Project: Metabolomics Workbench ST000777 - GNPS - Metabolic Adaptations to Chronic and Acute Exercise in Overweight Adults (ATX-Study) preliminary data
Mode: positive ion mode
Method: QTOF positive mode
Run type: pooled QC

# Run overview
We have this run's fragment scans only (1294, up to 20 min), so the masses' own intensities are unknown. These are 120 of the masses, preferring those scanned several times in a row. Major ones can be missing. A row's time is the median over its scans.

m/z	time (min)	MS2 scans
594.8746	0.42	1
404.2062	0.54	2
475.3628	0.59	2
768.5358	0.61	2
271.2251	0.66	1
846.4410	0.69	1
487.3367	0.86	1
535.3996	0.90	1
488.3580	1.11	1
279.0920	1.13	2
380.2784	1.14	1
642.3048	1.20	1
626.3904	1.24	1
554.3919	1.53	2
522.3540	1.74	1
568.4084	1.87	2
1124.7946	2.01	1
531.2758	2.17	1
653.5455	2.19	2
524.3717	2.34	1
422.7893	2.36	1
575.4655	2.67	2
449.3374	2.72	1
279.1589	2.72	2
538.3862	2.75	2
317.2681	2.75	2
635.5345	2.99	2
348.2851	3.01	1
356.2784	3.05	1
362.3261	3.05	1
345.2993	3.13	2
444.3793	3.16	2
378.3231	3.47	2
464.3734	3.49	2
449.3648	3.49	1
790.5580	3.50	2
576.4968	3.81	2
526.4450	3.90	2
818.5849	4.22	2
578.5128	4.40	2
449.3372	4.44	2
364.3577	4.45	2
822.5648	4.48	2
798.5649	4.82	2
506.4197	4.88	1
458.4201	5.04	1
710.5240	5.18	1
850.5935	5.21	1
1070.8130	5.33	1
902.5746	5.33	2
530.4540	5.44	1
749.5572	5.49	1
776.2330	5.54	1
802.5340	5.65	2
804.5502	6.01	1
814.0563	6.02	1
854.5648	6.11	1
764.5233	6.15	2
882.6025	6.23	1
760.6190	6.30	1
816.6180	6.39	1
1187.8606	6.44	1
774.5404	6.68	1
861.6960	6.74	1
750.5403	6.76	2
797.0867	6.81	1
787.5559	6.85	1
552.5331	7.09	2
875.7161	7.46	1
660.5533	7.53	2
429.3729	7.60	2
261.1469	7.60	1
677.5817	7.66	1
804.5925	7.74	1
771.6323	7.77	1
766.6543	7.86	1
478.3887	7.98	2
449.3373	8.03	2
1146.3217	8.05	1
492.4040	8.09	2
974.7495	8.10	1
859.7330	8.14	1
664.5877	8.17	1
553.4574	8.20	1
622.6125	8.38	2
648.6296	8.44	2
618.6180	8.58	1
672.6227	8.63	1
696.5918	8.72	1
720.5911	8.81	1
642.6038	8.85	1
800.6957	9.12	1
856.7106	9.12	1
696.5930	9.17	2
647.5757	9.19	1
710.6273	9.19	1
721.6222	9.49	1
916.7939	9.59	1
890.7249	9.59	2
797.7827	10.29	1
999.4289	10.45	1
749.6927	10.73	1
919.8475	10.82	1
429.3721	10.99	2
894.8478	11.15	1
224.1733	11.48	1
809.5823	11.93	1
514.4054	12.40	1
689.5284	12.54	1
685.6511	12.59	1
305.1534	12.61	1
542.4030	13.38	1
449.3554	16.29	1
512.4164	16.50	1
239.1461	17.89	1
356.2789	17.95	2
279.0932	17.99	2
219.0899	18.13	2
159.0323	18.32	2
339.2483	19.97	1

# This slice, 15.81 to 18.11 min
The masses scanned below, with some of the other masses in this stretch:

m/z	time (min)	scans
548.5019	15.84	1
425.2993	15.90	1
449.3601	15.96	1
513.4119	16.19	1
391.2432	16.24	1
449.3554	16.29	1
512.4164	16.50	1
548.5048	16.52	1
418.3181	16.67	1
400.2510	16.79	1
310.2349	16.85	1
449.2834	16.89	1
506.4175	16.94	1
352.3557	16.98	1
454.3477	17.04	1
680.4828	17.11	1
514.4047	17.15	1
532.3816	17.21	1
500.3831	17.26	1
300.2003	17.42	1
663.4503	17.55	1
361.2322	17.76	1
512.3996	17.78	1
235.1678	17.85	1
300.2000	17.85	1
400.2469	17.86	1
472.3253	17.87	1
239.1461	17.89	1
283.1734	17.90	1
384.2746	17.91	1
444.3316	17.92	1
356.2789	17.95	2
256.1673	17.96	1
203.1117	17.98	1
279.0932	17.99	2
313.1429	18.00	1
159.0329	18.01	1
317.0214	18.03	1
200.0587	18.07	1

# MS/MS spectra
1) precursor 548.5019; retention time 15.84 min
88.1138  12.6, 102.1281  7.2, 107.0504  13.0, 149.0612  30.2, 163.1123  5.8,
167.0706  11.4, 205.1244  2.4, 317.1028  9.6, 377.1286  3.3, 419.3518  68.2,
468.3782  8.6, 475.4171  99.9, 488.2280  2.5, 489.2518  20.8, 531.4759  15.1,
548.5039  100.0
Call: [M+NH4]+ of C35H62O3; probably Irganox 1076, CCCCCCCCCCCCCCCCCCOC(=O)CCc1cc(C(C)(C)C)c(O)c(C(C)(C)C)c1 or a near isomer. Class: Fatty Acyls.
Possible structures for C35H62O3 [M+NH4]+ (probability): 0.38 Irganox 1076, CCCCCCCCCCCCCCCCCCOC(=O)CCc1cc(C(C)(C)C)c(O)c(C(C)(C)C)c1; 0.03 octadecyl 3-(2,3-ditert-butyl-4-hydroxyphenyl)propanoate, CCCCCCCCCCCCCCCCCCOC(=O)CCc1ccc(O)c(C(C)(C)C)c1C(C)(C)C; 0.59 other

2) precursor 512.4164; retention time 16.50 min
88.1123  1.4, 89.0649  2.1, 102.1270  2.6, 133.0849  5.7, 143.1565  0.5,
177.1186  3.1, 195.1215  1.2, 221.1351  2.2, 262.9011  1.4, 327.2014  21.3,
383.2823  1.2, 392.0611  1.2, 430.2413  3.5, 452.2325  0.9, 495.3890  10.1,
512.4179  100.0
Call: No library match. No formula scored well. Neutral losses: NH3 to 495.3890. Low-mass fragments fit 102.1270 C6H16N+, 88.1123 C5H14N+.

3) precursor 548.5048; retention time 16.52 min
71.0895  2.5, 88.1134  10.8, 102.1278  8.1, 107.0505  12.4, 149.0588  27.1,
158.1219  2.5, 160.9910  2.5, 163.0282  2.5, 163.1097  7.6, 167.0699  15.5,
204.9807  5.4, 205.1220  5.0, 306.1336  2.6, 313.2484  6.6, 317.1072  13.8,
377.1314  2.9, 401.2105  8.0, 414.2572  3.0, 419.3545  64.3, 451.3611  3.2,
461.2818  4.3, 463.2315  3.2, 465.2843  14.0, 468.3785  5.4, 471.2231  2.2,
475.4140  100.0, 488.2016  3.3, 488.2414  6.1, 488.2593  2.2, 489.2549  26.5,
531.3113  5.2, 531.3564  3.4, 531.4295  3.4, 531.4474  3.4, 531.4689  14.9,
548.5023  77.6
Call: Tentatively Irganox 1076, CCCCCCCCCCCCCCCCCCOC(=O)CCc1cc(C(C)(C)C)c(O)c(C(C)(C)C)c1 or a related isomer (C35H62O3, [M+NH4]+). Class: Fatty Acyls. This scan alone may not settle the call.

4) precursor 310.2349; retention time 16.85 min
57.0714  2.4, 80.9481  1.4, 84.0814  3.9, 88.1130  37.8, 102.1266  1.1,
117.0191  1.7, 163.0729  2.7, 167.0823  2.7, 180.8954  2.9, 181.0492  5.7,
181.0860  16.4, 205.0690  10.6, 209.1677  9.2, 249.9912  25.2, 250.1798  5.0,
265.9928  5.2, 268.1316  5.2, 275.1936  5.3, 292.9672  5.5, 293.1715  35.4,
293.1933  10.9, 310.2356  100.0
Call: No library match. No formula scored well. Low-mass fragments fit 88.1130 C5H14N+, 84.0814 C5H10N+.

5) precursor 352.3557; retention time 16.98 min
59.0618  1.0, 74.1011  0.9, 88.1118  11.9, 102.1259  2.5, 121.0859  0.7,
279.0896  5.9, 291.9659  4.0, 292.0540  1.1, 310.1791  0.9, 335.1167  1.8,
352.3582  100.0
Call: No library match. No formula scored well. Low-mass fragments fit 121.0859 C5H13O3+, 88.1118 C5H14N+.

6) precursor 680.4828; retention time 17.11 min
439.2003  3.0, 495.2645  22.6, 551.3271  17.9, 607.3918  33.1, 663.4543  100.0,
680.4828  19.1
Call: [M+NH4]+ of C42H63O4P; probably Tris(2,4-di-tert-butylphenyl)phosphate, CC(C)(C)c1ccc(OP(=O)(Oc2ccc(C(C)(C)C)cc2C(C)(C)C)Oc2ccc(C(C)(C)C)cc2C(C)(C)C)c(C(C)(C)C)c1 or a near isomer. Class: Organic phosphoric acids and derivatives.
Possible structures for C42H63O4P [M+NH4]+ (probability): 0.36 Tris(2,4-di-tert-butylphenyl)phosphate, CC(C)(C)c1ccc(OP(=O)(Oc2ccc(C(C)(C)C)cc2C(C)(C)C)Oc2ccc(C(C)(C)C)cc2C(C)(C)C)c(C(C)(C)C)c1; 0.04 tris(3,5-ditert-butylphenyl) phosphate, CC(C)(C)c1cc(OP(=O)(Oc2cc(C(C)(C)C)cc(C(C)(C)C)c2)Oc2cc(C(C)(C)C)cc(C(C)(C)C)c2)cc(C(C)(C)C)c1; 0.60 other

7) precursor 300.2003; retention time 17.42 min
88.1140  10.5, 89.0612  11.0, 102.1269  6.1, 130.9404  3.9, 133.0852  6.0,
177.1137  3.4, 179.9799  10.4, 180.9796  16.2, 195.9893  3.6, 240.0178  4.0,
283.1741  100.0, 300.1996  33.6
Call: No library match. No formula scored well. Neutral losses: NH3 to 283.1741. Low-mass fragments fit 102.1269 C6H16N+.

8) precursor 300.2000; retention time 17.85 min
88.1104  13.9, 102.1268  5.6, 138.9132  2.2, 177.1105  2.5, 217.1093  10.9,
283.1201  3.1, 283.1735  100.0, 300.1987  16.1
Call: [M+NH4]+ of C12H26O7; probably Hexaethylene glycol, OCCOCCOCCOCCOCCOCCO or a near isomer. Class: Organooxygen compounds.
Possible structures for C12H26O7 [M+NH4]+ (probability): 0.44 Hexaethylene glycol, OCCOCCOCCOCCOCCOCCO; 0.56 other

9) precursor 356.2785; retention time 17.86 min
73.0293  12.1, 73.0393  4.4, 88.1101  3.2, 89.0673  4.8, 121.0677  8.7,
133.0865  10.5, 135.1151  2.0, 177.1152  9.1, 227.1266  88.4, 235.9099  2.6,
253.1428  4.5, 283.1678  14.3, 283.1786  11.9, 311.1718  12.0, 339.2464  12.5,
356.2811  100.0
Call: Tentatively CC(C)(C)CC(C)(C)c1ccc(OCCOCCOCCO)cc1 or a related isomer (C20H34O4, [M+NH4]+).
Possible structures for C20H34O4 [M+NH4]+ (probability): 0.39 CC(C)(C)CC(C)(C)c1ccc(OCCOCCOCCO)cc1; 0.61 other

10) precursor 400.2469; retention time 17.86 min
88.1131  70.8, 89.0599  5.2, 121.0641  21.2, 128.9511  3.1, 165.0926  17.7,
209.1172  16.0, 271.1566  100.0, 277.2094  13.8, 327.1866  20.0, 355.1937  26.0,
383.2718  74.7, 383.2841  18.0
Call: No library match. No formula scored well. Low-mass fragments fit 89.0599 C4H9O2+, 88.1131 C5H14N+.

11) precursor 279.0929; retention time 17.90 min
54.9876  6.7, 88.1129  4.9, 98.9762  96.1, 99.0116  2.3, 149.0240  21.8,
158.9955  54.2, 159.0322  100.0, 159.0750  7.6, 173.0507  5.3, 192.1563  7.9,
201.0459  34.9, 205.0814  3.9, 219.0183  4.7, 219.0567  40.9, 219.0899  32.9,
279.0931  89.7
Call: Reads as metal adduct ion.

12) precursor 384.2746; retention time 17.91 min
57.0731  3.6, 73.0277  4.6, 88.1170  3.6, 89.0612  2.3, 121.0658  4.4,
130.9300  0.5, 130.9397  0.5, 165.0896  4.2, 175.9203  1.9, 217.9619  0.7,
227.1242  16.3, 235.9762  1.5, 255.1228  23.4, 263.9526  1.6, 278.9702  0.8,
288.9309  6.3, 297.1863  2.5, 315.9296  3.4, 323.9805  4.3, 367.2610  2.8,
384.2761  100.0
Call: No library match. No formula scored well. Low-mass fragments fit 121.0658 C8H9O+, 73.0277 C3H5O2+.

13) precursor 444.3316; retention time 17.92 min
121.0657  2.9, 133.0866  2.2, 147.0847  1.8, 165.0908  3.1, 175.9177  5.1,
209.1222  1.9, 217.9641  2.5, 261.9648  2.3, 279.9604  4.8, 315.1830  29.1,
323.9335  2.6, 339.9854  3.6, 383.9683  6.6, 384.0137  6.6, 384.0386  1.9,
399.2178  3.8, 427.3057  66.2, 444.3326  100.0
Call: Tentatively CC(C)(C)CC(C)(C)c1ccc(OCCOCCOCCOCCOCCO)cc1 (C24H42O6, [M+NH4]+). This scan alone may not settle the call.
Possible structures for C24H42O6 [M+NH4]+ (probability): 0.64 CC(C)(C)CC(C)(C)c1ccc(OCCOCCOCCOCCOCCO)cc1; 0.36 other

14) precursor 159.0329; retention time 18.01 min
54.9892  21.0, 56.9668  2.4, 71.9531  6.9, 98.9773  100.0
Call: Reads as inorganic or metal-containing ion.

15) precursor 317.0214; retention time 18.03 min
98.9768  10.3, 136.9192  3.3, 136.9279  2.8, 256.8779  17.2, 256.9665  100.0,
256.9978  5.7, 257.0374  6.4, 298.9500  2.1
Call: Reads as inorganic or metal-containing ion.

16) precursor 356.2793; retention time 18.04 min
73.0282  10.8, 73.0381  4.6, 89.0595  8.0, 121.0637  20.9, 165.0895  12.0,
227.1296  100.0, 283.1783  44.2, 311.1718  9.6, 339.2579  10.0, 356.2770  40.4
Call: Composition C20H38NO4+; not identified further.

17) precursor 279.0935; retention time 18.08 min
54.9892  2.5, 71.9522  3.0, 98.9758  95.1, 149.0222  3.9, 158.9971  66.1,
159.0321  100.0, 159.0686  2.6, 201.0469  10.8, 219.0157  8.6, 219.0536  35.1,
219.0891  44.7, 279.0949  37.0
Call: Reads as metal adduct ion.

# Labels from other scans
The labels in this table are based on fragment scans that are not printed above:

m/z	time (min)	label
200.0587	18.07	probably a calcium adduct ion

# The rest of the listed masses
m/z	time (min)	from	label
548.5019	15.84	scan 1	likely Irganox 1076 or an isomer, C35H62O3 [M+NH4]+, usually a lab contaminant
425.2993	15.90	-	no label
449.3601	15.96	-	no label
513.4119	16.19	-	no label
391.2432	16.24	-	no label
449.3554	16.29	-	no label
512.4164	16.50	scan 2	no label
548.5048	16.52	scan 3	tentatively Irganox 1076 or an isomer, C35H62O3 [M+NH4]+, usually a lab contaminant
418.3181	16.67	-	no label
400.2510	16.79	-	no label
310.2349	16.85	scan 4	no label
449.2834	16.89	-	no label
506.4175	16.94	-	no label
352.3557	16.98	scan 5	no label
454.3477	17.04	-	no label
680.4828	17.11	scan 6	likely Tris(2,4-di-tert-butylphenyl)phosphate or an isomer, C42H63O4P [M+NH4]+, usually a lab contaminant
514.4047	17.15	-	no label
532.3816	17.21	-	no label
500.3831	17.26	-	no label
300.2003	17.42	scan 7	no label
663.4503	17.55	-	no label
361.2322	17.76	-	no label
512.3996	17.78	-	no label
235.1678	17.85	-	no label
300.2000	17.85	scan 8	likely Hexaethylene glycol or an isomer, C12H26O7 [M+NH4]+, usually a lab contaminant
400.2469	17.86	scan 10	no label
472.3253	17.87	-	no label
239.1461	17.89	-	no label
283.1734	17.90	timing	probably [M+H]+ of the molecule that gives 300.2000 (likely Hexaethylene glycol or an isomer), usually a lab contaminant
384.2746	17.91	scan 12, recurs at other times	no label (perhaps background, or a peak's tail)
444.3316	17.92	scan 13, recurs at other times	tentatively CC(C)(C)CC(C)(C)c1ccc(OCCOCCOCCOCCOCCO)cc1, C24H42O6 [M+NH4]+, usually a lab contaminant (perhaps background, or a peak's tail)
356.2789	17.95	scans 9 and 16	tentatively CC(C)(C)CC(C)(C)c1ccc(OCCOCCOCCO)cc1 or an isomer, C20H34O4 [M+NH4]+, usually a lab contaminant
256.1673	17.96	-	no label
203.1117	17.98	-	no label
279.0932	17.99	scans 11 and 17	probably a metal adduct ion
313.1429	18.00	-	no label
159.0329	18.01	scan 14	probably an inorganic or metal-containing ion
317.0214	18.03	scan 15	probably an inorganic or metal-containing ion

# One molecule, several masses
- At 17.85 min, 2 masses probably come from one molecule, likely Hexaethylene glycol or an isomer (C12H26O7), usually a lab contaminant: 300.2000 [M+NH4]+ and 283.1734 [M+H]+.